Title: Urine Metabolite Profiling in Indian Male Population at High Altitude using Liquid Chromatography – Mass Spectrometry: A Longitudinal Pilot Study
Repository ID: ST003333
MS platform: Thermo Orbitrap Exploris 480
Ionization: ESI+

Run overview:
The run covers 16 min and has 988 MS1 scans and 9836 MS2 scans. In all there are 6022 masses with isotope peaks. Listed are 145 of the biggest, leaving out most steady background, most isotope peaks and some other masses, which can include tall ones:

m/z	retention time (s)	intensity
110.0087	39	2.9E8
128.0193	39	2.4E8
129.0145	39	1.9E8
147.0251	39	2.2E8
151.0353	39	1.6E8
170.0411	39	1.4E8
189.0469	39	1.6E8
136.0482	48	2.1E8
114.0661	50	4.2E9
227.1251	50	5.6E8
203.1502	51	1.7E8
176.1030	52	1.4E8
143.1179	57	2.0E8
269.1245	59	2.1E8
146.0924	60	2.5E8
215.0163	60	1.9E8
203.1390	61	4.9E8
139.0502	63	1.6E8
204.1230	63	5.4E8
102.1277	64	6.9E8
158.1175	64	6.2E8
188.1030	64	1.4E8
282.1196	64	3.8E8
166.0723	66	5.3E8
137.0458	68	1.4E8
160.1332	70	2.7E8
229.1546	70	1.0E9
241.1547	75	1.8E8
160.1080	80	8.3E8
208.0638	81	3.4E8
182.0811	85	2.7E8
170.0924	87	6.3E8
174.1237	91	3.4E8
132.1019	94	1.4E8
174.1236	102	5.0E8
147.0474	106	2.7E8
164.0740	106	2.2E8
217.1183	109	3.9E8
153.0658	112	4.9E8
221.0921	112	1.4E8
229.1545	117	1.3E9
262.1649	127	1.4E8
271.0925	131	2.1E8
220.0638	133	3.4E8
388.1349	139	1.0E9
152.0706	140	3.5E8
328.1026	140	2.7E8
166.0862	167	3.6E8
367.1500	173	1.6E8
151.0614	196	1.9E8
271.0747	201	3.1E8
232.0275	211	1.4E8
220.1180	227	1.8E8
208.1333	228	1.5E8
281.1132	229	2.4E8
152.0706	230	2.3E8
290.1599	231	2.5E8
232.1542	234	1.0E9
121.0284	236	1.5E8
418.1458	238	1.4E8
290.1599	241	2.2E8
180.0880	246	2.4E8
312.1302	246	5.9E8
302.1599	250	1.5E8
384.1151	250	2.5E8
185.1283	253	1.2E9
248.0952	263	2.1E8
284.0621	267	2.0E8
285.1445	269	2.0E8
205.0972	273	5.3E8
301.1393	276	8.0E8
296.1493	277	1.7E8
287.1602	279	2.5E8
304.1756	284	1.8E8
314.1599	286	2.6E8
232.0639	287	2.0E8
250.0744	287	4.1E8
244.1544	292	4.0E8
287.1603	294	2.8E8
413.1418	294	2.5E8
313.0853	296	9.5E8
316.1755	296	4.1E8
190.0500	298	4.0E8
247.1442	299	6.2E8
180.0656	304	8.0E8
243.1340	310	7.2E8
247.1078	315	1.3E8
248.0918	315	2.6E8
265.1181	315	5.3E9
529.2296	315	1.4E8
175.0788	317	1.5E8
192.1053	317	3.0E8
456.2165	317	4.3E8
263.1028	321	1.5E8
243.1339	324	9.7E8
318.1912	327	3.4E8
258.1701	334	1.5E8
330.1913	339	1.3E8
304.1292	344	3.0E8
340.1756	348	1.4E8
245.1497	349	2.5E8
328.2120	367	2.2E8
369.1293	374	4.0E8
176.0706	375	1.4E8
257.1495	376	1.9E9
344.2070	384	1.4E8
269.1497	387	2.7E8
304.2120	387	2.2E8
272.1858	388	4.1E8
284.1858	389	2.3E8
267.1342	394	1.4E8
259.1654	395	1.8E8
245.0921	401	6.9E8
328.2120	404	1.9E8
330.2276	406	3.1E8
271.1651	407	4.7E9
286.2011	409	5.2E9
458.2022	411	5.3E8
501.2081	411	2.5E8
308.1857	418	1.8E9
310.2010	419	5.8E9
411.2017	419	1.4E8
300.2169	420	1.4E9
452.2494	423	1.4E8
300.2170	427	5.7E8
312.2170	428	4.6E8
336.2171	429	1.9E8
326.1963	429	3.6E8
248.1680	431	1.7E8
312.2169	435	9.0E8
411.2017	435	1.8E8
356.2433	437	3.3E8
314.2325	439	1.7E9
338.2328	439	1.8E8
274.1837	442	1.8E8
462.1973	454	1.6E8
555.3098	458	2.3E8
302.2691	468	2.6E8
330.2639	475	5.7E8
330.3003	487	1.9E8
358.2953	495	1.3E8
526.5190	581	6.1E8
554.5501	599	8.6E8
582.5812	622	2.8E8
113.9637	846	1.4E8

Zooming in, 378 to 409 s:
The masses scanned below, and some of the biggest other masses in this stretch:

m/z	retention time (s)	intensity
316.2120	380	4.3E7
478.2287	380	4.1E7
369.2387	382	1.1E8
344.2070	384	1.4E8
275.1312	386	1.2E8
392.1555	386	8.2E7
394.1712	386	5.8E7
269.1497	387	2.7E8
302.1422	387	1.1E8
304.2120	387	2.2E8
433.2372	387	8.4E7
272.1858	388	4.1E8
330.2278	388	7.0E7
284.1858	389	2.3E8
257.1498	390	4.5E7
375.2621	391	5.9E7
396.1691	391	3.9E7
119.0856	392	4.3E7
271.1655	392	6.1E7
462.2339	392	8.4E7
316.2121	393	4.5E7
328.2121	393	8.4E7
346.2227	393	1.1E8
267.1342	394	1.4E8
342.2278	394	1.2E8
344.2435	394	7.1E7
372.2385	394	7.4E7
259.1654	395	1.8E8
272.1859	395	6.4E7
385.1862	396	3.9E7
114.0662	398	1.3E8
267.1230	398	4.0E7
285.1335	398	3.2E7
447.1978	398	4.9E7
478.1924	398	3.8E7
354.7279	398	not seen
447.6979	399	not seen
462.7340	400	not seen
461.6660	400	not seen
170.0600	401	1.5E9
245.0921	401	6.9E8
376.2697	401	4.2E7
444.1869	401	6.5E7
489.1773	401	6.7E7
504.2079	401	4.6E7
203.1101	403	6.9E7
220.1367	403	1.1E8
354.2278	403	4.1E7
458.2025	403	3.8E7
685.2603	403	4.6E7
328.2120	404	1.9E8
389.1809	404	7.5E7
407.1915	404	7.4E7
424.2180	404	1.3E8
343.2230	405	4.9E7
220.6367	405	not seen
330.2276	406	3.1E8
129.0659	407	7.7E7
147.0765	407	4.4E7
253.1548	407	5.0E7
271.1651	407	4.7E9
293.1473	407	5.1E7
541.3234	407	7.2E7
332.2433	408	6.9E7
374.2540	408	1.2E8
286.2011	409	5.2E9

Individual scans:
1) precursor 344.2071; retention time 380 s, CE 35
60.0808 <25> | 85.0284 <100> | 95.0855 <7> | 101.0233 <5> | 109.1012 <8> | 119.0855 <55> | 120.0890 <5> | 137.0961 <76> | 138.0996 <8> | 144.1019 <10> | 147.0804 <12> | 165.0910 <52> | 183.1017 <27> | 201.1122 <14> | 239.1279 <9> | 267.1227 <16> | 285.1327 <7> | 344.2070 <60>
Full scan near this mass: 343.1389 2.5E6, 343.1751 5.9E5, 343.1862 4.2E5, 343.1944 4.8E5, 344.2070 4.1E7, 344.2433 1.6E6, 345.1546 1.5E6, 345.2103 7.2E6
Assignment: Level 3: CAR 10:2;O2 | C17H29NO6 | [M+H]+. Only the carbons, unsaturation and extra oxygens of the chain are known.
Assigned peaks: 60.0808 = C3H10N+; 85.0284 = C4H5O2+; 95.0855 = C7H11+; 101.0233 = C4H5O3+; 109.1012 = C8H13+; 119.0855 = C9H11+; 137.0961 = C9H13O+; 144.1019 = C7H14NO2+; 147.0804 = C10H11O+; 165.0910 = C10H13O2+; 183.1017 = C10H15O3+; 201.1122 = C10H17O4+; 239.1279 = C13H19O4+; 267.1227 = C14H19O5+; 285.1327 = C14H21O6+ (C3H9N lost); 344.2070 = C17H30NO6+ (precursor)

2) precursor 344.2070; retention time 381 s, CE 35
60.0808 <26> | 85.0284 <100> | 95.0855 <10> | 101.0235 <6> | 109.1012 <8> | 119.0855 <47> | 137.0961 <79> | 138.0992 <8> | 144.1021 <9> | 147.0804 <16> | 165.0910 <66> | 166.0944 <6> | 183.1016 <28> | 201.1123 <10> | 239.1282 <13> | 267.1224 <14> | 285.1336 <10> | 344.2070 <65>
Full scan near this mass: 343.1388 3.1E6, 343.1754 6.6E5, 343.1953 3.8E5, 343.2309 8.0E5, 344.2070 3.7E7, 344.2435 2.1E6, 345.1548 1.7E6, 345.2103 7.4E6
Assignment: acylcarnitine; CAR 10:2;O2; C17H29NO6; [M+H]+.
Assigned peaks: 60.0808 = C3H10N+; 85.0284 = C4H5O2+; 95.0855 = C7H11+; 101.0235 = C4H5O3+; 109.1012 = C8H13+; 119.0855 = C9H11+; 137.0961 = C9H13O+; 144.1021 = C7H14NO2+; 147.0804 = C10H11O+; 165.0910 = C10H13O2+; 183.1016 = C10H15O3+; 201.1123 = C10H17O4+; 239.1282 = C13H19O4+; 267.1224 = C14H19O5+; 285.1336 = C14H21O6+ (C3H9N lost); 344.2070 = C17H30NO6+ (precursor)

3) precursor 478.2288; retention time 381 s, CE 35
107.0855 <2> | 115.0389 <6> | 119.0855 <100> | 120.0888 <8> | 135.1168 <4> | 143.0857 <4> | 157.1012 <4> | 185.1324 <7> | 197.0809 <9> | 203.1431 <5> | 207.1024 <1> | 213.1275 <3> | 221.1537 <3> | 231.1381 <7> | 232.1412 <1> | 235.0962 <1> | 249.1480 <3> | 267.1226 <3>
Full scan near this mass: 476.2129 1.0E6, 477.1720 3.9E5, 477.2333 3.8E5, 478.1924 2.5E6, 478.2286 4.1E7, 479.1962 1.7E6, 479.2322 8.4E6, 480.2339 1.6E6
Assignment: Tentative composition C21H36NO11+.
Assigned peaks: 115.0389 = C5H7O3+; 119.0855 = C9H11+; 135.1168 = C10H15+; 143.0857 = C11H11+; 157.1012 = C12H13+; 185.1324 = C14H17+; 197.0809 = C10H13O4+; 203.1431 = C14H19O+; 231.1381 = C15H19O2+

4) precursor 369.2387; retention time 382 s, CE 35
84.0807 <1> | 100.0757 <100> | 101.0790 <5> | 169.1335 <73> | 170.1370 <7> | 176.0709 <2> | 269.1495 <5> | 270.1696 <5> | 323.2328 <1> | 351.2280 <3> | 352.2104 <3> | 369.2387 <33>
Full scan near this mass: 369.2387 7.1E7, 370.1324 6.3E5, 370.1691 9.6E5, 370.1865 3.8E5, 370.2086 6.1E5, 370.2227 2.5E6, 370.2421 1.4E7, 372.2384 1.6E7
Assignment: Tentative composition C19H33N2O5+.
Assigned peaks: 100.0757 = C5H10NO+; 169.1335 = C9H17N2O+; 269.1495 = C13H21N2O4+; 270.1696 = C14H24NO4+ (C5H9NO lost); 369.2387 = C19H33N2O5+ (precursor)

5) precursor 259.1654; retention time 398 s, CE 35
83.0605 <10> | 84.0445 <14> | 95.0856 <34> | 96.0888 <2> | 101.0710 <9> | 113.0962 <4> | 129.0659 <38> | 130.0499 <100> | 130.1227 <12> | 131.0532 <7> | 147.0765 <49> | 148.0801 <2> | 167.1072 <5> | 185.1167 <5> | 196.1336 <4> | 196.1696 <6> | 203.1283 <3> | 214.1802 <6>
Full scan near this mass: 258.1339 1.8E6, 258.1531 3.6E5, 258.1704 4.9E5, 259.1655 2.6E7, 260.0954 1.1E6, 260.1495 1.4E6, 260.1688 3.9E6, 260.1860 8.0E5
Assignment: [M+H]+ of C12H22N2O4; a weak lead is 4-methylhexanoylglutamine, CCC(C)CCC(=O)NC(CCC(N)=O)C(=O)O or something close to it. Class: Carboxylic acids and derivatives.
Assigned peaks: 83.0605 = C4H7N2+; 84.0445 = C4H6NO+; 95.0856 = C7H11+; 101.0710 = C4H9N2O+; 129.0659 = C5H9N2O2+; 130.0499 = C5H8NO3+; 130.1227 = C7H16NO+; 147.0765 = C5H11N2O3+; 167.1072 = C10H15O2+ (C2H8N2O2 lost); 185.1167 = C10H17O3+ (C2H6N2O lost)

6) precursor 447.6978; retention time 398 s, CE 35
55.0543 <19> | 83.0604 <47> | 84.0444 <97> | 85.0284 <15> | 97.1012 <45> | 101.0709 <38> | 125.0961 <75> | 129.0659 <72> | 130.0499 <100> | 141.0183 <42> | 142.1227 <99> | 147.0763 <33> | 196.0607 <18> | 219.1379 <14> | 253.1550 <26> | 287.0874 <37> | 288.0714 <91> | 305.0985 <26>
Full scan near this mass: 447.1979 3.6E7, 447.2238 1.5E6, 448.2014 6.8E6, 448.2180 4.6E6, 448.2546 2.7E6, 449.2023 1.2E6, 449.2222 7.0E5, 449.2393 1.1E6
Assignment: Small ions: 147.0763 C5H11N2O3+, 142.1227 C8H16NO+, 141.0183 C6H5O4+, 130.0499 C5H8NO3+, 129.0659 C5H9N2O2+, 125.0961 C8H13O+, 101.0709 C4H9N2O+, 97.1012 C7H13+, 85.0284 C4H5O2+, 84.0444 C4H6NO+, 83.0604 C4H7N2+, 55.0543 C4H7+. Often a marker: 84.0444 (glutamate or glutamine fragment); isomers are possible. No formula scored well. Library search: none.

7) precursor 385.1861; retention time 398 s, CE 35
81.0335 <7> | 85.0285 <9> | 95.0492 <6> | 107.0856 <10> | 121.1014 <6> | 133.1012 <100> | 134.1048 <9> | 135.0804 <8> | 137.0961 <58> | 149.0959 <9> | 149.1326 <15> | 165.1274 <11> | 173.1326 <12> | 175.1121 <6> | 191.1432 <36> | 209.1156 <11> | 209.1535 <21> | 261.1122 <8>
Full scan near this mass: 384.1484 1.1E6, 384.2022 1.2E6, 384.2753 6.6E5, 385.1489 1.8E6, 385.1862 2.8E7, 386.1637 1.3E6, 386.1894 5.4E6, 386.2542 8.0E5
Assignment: C19H29O8+; most likely C19H28O8 as [M+H]+. No structure assigned. Class: Fatty Acyls.
Assigned peaks: 81.0335 = C5H5O+; 85.0285 = C4H5O2+; 95.0492 = C6H7O+; 107.0856 = C8H11+; 121.1014 = C9H13+; 133.1012 = C10H13+; 135.0804 = C9H11O+; 137.0961 = C9H13O+; 149.0959 = C10H13O+; 149.1326 = C11H17+; 165.1274 = C11H17O+; 173.1326 = C13H17+; 175.1121 = C12H15O+; 191.1432 = C13H19O+; 209.1535 = C13H21O2+
Candidates for C19H28O8 [M+H]+, with the chance of each: 0.13 CC1=CC(=O)CC(C)(C)C1C=CC(C)OC1OC(C(=O)O)C(O)C(O)C1O (in silico); 0.87 not listed

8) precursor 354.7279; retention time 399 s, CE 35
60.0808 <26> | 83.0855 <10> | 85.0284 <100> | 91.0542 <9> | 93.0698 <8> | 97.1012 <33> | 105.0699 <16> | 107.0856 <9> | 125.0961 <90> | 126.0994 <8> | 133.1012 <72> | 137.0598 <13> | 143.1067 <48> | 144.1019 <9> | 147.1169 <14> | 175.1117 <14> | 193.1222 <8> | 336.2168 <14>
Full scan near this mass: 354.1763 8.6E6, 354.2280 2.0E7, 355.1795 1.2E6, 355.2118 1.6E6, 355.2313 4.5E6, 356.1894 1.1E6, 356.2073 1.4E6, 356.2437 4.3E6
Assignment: Small ions: 147.1169 C11H15+, 144.1019 C7H14NO2+, 143.1067 C8H15O2+, 137.0598 C8H9O2+, 133.1012 C10H13+, 125.0961 C8H13O+, 107.0856 C8H11+, 105.0699 C8H9+, 97.1012 C7H13+, 93.0698 C7H9+, 91.0542 C7H7+, 85.0284 C4H5O2+, 83.0855 C6H11+, 60.0808 C3H10N+. Often a marker: 85.0284 (the acylcarnitine marker); isomers are possible. No formula scored well. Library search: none.

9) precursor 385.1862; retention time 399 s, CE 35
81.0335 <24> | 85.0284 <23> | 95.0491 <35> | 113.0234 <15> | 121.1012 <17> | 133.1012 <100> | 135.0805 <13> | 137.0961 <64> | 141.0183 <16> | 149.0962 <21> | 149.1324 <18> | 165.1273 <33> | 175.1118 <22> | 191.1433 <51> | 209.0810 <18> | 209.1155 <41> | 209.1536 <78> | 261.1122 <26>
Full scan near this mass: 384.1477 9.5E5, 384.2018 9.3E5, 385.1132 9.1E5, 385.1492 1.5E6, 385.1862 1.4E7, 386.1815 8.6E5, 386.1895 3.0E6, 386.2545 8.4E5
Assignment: Neutral losses: C6H8O6 to 209.1536. Candidate ion formulas, none certain: C19H29O8+ 0.78. Top candidate: [M+H]+ of C19H28O8. Assuming C19H29O8+: peaks explained: 209.1536 C13H21O2+, 209.0810 C11H13O4+, 191.1433 C13H19O+, 175.1118 C12H15O+, 165.1273 C11H17O+, 149.1324 C11H17+, 149.0962 C10H13O+, 141.0183 C6H5O4+, 137.0961 C9H13O+, 135.0805 C9H11O+, 133.1012 C10H13+, 121.1012 C9H13+, 113.0234 C5H5O3+, 95.0491 C6H7O+, 85.0284 C4H5O2+, 81.0335 C5H5O+. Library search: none. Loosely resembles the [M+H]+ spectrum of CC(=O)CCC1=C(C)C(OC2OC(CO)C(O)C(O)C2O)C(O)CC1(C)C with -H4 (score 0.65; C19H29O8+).

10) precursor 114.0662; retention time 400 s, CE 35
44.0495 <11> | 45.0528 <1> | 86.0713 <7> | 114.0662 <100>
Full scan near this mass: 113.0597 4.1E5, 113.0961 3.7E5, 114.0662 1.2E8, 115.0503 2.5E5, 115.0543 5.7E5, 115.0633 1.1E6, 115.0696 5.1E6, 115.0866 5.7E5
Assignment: C4H8N3O+; most likely C4H7N3O as [M+H]+. No structure assigned.
Assigned peaks: 44.0495 = C2H6N+ (C2H2N2O lost); 86.0713 = C3H8N3+ (CO lost); 114.0662 = C4H8N3O+ (precursor)
Candidates for C4H7N3O [M+H]+, with the chance of each: 0.34 Creatinine, CN1CC(=O)NC1=N; 0.66 not listed

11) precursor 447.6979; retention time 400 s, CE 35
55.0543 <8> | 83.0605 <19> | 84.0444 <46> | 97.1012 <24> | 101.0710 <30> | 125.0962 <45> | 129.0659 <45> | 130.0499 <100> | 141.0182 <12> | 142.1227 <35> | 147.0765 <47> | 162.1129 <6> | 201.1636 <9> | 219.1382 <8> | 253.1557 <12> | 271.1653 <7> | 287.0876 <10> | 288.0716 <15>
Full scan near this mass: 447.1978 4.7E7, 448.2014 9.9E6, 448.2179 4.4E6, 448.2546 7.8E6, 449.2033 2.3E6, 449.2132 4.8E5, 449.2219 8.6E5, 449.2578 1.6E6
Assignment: Small ions: 162.1129 C7H16NO3+, 147.0765 C5H11N2O3+, 142.1227 C8H16NO+, 141.0182 C6H5O4+, 130.0499 C5H8NO3+, 129.0659 C5H9N2O2+, 125.0962 C8H13O+, 101.0710 C4H9N2O+, 97.1012 C7H13+, 84.0444 C4H6NO+, 83.0605 C4H7N2+, 55.0543 C4H7+. Often a marker: 84.0444 (glutamate or glutamine fragment); isomers are possible. No formula scored well. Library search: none.

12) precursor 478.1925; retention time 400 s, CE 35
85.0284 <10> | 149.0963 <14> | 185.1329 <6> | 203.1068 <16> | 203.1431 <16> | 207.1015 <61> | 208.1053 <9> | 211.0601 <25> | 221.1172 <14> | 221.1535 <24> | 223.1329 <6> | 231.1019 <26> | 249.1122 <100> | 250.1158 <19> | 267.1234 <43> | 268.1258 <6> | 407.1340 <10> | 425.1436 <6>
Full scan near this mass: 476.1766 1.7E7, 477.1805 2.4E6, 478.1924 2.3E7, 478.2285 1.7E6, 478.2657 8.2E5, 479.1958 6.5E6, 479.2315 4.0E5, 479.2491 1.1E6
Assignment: C20H32NO12+; most likely C20H28O12 as [M+NH4]+. No structure assigned.
Assigned peaks: 85.0284 = C4H5O2+; 149.0963 = C10H13O+; 185.1329 = C14H17+; 203.1068 = C13H15O2+; 203.1431 = C14H19O+; 207.1015 = C12H15O3+; 211.0601 = C10H11O5+; 221.1172 = C13H17O3+; 221.1535 = C14H21O2+; 223.1329 = C13H19O3+; 231.1019 = C14H15O3+; 249.1122 = C14H17O4+; 267.1234 = C14H19O5+; 407.1340 = C20H23O9+; 425.1436 = C20H25O10+ (2 H2O + NH3 lost)

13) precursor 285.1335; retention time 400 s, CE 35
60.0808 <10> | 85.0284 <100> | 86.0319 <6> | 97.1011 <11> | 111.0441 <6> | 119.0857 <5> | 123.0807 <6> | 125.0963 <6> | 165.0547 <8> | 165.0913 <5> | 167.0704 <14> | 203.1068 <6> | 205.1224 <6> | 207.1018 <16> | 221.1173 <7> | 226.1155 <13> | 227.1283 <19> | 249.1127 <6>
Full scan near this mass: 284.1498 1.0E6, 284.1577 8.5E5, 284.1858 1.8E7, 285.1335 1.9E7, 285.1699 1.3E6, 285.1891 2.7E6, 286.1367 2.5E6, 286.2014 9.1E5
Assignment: C14H21O6+; most likely C14H20O6 as [M+H]+. No structure assigned.
Assigned peaks: 85.0284 = C4H5O2+; 97.1011 = C7H13+; 111.0441 = C6H7O2+; 119.0857 = C9H11+; 123.0807 = C8H11O+; 125.0963 = C8H13O+; 165.0547 = C9H9O3+; 165.0913 = C10H13O2+; 167.0704 = C9H11O3+; 203.1068 = C13H15O2+; 205.1224 = C13H17O2+ (CH4O4 lost); 207.1018 = C12H15O3+ (C2H6O3 lost); 221.1173 = C13H17O3+ (CH2O2 + H2O lost); 227.1283 = C12H19O4+ (C2H2O2 lost); 249.1127 = C14H17O4+ (2 H2O lost)

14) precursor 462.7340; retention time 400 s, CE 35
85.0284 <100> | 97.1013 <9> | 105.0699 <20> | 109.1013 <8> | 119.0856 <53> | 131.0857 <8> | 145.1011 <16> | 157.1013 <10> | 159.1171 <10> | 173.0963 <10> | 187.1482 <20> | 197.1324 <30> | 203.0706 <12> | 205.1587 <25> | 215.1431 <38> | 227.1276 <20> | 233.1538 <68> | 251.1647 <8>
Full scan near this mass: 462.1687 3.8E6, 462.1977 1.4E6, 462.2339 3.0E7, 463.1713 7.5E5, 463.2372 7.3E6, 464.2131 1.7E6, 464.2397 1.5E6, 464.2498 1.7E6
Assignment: Small ions: 159.1171 C12H15+, 157.1013 C12H13+, 145.1011 C11H13+, 131.0857 C10H11+, 119.0856 C9H11+, 109.1013 C8H13+, 105.0699 C8H9+, 97.1013 C7H13+, 85.0284 C4H5O2+. No formula scored well. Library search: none.

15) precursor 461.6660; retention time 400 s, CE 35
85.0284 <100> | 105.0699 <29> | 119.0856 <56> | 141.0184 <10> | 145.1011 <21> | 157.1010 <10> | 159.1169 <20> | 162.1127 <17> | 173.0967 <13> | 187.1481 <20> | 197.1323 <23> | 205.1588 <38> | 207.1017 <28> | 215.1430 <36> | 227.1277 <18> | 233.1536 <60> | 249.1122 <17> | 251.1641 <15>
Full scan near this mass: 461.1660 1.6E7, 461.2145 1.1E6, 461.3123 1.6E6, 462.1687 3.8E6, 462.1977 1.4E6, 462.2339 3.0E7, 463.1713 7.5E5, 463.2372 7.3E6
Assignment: Small ions: 162.1127 C7H16NO3+, 159.1169 C12H15+, 157.1010 C12H13+, 145.1011 C11H13+, 141.0184 C6H5O4+, 119.0856 C9H11+, 105.0699 C8H9+, 85.0284 C4H5O2+. No formula scored well. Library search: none.

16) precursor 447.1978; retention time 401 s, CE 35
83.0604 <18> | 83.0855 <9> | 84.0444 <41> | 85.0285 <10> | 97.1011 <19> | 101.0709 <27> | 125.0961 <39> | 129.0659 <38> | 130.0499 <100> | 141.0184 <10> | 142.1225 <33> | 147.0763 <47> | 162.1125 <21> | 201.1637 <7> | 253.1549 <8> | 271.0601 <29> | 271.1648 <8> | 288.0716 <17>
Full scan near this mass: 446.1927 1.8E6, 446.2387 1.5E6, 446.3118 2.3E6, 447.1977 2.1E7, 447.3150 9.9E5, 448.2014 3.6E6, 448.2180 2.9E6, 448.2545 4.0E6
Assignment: C19H31N2O10+; most likely C19H30N2O10 as [M+H]+. No structure assigned. Class: Carboxylic acids and derivatives.
Assigned peaks: 83.0604 = C4H7N2+; 83.0855 = C6H11+; 84.0444 = C4H6NO+; 85.0285 = C4H5O2+; 97.1011 = C7H13+; 101.0709 = C4H9N2O+; 125.0961 = C8H13O+; 129.0659 = C5H9N2O2+; 130.0499 = C5H8NO3+; 141.0184 = C6H5O4+; 142.1225 = C8H16NO+; 147.0763 = C5H11N2O3+; 162.1125 = C7H16NO3+; 201.1637 = C15H21+; 253.1549 = C13H21N2O3+; 271.1648 = C13H23N2O4+; 288.0716 = C11H14NO8+

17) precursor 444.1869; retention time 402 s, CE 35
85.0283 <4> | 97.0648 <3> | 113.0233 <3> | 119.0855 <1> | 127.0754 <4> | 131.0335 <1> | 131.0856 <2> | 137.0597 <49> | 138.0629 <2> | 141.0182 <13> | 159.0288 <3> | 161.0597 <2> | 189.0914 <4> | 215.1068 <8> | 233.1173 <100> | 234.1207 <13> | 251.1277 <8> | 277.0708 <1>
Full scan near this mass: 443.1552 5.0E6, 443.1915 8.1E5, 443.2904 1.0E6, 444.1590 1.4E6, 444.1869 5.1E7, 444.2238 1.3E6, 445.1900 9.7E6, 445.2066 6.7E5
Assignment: C20H30NO10+; most likely C20H26O10 as [M+NH4]+. No structure assigned. Class: Organooxygen compounds.
Assigned peaks: 85.0283 = C4H5O2+; 137.0597 = C8H9O2+; 141.0182 = C6H5O4+; 215.1068 = C14H15O2+; 233.1173 = C14H17O3+; 251.1277 = C14H19O4+
Candidates for C20H26O10 [M+NH4]+, with the chance of each: 0.13 delta-CEHC glucuronide, Cc1cc(OC2OC(C(=O)O)C(O)C(O)C2O)cc2c1OC(C)(CCC(=O)O)CC2; 0.87 not listed

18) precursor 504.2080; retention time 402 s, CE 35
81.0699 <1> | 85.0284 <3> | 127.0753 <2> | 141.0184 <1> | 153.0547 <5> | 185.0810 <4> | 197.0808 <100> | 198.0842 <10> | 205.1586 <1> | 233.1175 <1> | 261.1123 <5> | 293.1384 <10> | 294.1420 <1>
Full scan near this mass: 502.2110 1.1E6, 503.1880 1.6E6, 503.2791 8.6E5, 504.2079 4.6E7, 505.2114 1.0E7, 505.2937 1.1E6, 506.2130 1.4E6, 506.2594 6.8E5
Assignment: C22H34NO12+; most likely C22H30O12 as [M+NH4]+. No structure assigned.
Assigned peaks: 153.0547 = C8H9O3+; 185.0810 = C9H13O4+; 197.0808 = C10H13O4+; 261.1123 = C15H17O4+; 293.1384 = C16H21O5+

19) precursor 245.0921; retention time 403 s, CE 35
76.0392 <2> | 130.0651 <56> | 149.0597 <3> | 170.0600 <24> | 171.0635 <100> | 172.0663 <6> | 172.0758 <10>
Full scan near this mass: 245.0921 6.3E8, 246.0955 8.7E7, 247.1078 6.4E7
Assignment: Composition C13H13N2O3+; not identified further. This scan alone may not settle the call. Much of the strong signal is not assigned to this ion.

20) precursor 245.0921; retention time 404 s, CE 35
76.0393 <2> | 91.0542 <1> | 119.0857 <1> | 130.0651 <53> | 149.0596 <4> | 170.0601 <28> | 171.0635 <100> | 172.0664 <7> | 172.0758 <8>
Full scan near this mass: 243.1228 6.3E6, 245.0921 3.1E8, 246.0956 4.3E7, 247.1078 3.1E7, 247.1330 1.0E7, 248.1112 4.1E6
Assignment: Composition C13H13N2O3+; not identified further. This scan alone may not settle the call. Much of the strong signal is not assigned to this ion.

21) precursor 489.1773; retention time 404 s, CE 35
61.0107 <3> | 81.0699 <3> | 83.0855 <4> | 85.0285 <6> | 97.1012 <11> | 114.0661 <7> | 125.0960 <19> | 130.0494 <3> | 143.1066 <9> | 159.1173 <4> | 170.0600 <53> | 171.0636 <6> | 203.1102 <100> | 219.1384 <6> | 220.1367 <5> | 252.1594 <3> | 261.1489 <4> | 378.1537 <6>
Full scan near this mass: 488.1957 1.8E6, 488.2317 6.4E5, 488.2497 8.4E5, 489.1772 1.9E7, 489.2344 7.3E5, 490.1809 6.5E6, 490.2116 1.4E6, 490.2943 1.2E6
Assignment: Tentative composition C26H25N4O6+. This scan alone may not settle the call. Much of the strong signal is not assigned to this ion.

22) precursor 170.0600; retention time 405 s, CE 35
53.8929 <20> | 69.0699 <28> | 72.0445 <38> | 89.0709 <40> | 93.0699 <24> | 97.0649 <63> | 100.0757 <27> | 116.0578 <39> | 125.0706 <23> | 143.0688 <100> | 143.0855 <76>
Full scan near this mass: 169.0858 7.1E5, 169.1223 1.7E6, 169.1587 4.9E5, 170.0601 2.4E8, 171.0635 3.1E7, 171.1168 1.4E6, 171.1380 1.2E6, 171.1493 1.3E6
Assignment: Composition C11H8NO+; not identified further. This scan alone may not settle the call. Much of the strong signal is not assigned to this ion.

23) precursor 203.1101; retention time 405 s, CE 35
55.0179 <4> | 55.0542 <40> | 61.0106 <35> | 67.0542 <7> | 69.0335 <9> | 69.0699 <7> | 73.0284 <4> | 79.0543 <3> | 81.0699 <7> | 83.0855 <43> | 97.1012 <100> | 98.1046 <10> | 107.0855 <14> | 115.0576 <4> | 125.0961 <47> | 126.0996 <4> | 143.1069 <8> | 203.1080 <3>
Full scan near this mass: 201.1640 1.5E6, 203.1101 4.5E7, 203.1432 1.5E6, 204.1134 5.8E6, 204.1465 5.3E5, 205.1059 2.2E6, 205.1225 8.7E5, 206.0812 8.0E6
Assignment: Composition C10H19O2S+; not identified further.
Assigned peaks: 55.0179 = C3H3O+; 55.0542 = C4H7+; 61.0106 = C2H5S+; 67.0542 = C5H7+; 69.0335 = C4H5O+; 69.0699 = C5H9+; 81.0699 = C6H9+; 83.0855 = C6H11+; 97.1012 = C7H13+; 107.0855 = C8H11+; 115.0576 = C6H11S+ (C4H8O2 lost); 125.0961 = C8H13O+ (C2H6OS lost); 143.1069 = C8H15O2+ (C2H4S lost); 203.1080 = C10H19O2S+ (precursor)

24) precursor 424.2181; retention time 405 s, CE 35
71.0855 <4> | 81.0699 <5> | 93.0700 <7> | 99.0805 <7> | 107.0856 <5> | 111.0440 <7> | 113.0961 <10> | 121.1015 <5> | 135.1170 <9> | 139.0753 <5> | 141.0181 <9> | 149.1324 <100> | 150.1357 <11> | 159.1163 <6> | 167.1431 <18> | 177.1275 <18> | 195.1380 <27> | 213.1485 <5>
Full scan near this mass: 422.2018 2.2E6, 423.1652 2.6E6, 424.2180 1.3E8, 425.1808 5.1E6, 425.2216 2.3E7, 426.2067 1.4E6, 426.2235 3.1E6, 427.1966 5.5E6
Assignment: C18H34NO10+; most likely C18H30O10 as [M+NH4]+. No structure assigned.
Assigned peaks: 71.0855 = C5H11+; 81.0699 = C6H9+; 93.0700 = C7H9+; 99.0805 = C6H11O+; 107.0856 = C8H11+; 111.0440 = C6H7O2+; 113.0961 = C7H13O+; 121.1015 = C9H13+; 135.1170 = C10H15+; 139.0753 = C8H11O2+; 141.0181 = C6H5O4+; 149.1324 = C11H17+; 159.1163 = C12H15+; 167.1431 = C11H19O+; 177.1275 = C12H17O+; 195.1380 = C12H19O2+; 213.1485 = C12H21O3+

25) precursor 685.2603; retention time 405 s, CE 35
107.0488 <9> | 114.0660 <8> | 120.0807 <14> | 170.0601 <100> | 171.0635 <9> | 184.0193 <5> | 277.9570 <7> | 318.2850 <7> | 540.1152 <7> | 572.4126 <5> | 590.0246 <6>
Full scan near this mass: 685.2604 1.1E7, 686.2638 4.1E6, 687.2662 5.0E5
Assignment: Small ions: 120.0807 C8H10N+, 114.0660 C4H8N3O+, 107.0488 C7H7O+. No formula scored well. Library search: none.

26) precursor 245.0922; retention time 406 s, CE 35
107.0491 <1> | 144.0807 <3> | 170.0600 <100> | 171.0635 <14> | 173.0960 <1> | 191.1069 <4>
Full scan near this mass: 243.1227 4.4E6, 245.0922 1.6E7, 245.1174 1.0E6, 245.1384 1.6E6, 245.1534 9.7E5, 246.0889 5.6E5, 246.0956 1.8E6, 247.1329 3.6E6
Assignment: Tentative composition C13H13N2O3+.
Assigned peaks: 170.0600 = C11H8NO+ (C2H5NO2 lost)
Candidates for C13H12N2O3 [M+H]+, with the chance of each: 0.11 Indolyl-3-acryloylglycine, O=C(O)CNC(=O)C=Cc1c[nH]c2ccccc12; 0.89 not listed

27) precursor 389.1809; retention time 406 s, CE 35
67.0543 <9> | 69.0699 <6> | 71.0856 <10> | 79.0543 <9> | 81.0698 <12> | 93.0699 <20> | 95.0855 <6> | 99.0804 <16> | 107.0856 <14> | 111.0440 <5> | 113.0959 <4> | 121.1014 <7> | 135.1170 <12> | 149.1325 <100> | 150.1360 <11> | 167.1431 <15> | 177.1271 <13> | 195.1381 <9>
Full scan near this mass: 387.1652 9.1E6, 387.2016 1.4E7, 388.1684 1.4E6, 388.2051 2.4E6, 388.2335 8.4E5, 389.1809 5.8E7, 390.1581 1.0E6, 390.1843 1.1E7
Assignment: Elutes with scan 24, and together they fit one molecule, C18H30O10, as [M+NH4]+ there and [M+H-H2O]+ here. The ion is then C18H29O9+.
Assigned peaks: 67.0543 = C5H7+; 69.0699 = C5H9+; 71.0856 = C5H11+; 79.0543 = C6H7+; 81.0698 = C6H9+; 93.0699 = C7H9+; 95.0855 = C7H11+; 99.0804 = C6H11O+; 107.0856 = C8H11+; 111.0440 = C6H7O2+; 121.1014 = C9H13+; 135.1170 = C10H15+; 149.1325 = C11H17+; 167.1431 = C11H19O+; 177.1271 = C12H17O+; 195.1381 = C12H19O2+

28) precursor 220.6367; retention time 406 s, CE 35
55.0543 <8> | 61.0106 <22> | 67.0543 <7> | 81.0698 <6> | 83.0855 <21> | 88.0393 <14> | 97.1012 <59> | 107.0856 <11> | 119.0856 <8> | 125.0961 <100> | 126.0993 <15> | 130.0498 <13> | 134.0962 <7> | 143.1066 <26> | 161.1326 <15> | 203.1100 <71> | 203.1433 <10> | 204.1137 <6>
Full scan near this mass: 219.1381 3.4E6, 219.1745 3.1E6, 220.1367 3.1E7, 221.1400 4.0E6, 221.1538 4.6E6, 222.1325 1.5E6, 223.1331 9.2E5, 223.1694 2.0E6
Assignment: No formula scored well. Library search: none.

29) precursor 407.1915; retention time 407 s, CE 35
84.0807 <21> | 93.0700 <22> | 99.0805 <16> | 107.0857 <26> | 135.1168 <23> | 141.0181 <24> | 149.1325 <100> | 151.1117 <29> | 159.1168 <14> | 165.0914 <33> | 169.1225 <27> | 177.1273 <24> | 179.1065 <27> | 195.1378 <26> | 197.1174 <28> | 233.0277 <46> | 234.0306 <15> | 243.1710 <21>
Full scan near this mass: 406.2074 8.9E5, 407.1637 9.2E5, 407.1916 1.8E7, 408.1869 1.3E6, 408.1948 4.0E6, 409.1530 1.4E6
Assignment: Appears at about the same time as scan 24, and the two masses fit one molecule, C18H30O10, as [M+NH4]+ there and [M+H]+ here. Going by this scan only: Small ions: 169.1225 C10H17O2+, 165.0914 C10H13O2+, 159.1168 C12H15+, 151.1117 C10H15O+, 149.1325 C11H17+, 141.0181 C6H5O4+, 135.1168 C10H15+, 107.0857 C8H11+, 99.0805 C6H11O+, 93.0700 C7H9+, 84.0807 C5H10N+. Often a marker: 84.0807 (lysine or pipecolate immonium); isomers are possible. No formula scored well. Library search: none.

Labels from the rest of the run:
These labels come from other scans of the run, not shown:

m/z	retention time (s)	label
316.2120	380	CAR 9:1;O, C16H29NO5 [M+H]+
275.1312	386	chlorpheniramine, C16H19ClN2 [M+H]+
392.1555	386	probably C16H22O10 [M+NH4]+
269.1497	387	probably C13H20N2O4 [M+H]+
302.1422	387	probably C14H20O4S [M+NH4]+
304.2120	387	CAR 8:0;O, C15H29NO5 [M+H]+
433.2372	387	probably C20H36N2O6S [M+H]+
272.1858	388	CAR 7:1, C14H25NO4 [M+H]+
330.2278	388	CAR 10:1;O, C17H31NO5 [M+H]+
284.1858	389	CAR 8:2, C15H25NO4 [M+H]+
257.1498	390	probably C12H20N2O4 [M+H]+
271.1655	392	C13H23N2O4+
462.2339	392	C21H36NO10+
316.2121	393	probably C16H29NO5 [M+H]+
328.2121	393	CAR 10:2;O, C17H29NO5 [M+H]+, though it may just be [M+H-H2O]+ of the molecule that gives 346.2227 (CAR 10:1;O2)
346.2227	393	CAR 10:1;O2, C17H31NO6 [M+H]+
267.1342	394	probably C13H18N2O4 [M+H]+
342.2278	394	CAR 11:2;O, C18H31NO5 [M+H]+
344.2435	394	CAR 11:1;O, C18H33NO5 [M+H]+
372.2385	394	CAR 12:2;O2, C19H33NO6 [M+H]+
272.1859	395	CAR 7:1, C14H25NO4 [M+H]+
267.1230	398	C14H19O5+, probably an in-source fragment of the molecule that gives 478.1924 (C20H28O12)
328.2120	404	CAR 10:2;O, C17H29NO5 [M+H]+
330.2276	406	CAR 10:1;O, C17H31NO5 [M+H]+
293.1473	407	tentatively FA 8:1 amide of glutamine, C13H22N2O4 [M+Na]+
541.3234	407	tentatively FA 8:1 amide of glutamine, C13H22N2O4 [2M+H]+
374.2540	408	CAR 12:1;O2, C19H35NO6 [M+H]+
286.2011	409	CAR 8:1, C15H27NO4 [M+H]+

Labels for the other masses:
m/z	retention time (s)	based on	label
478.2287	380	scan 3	tentatively C21H36NO11+
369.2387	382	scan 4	tentatively C19H33N2O5+
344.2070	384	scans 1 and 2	CAR 10:2;O2, C17H29NO6 [M+H]+
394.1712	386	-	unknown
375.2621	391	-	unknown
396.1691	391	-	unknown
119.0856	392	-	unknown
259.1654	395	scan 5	tentatively 4-methylhexanoylglutamine or an isomer, C12H22N2O4 [M+H]+
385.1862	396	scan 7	probably C19H28O8 [M+H]+
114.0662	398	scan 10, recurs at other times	probably C4H7N3O [M+H]+ (perhaps background, or a peak's tail)
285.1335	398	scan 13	probably C14H20O6 [M+H]+
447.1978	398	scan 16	probably C19H30N2O10 [M+H]+
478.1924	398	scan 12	probably C20H28O12 [M+NH4]+
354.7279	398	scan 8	unknown
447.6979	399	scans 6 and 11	unknown
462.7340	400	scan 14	unknown
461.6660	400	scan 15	unknown
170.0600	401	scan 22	probably C11H8NO+ (the spectrum may be mixed)
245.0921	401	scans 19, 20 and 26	probably C13H13N2O3+ (the spectrum may be mixed)
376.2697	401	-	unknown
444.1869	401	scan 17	probably C20H26O10 [M+NH4]+
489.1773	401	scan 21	tentatively C26H25N4O6+ (the spectrum may be mixed)
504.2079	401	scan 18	probably C22H30O12 [M+NH4]+
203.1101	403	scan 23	C10H19O2S+
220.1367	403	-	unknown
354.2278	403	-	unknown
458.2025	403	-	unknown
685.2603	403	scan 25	unknown
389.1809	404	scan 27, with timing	probably [M+H-H2O]+ of the molecule that gives 424.2180 (C18H30O10)
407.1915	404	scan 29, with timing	probably [M+H]+ of the molecule that gives 424.2180 (C18H30O10)
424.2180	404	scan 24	probably C18H30O10 [M+NH4]+
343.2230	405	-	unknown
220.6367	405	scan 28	unknown
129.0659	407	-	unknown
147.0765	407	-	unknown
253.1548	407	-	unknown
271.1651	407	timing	probably [M+H]+ of the molecule that gives 293.1473 (tentatively FA 8:1 amide of glutamine)
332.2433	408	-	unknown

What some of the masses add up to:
- At 398 s, 2 masses probably come from one molecule, C20H28O12: 478.1924 [M+NH4]+ and 267.1230 fragment.
- At 404 s, 3 masses probably come from one molecule, C18H30O10: 424.2180 [M+NH4]+, 407.1915 [M+H]+ and 389.1809 [M+H-H2O]+.
- At 407 s, 2 masses probably come from one molecule, tentatively FA 8:1 amide of glutamine (C13H22N2O4): 293.1473 [M+Na]+ and 271.1651 [M+H]+.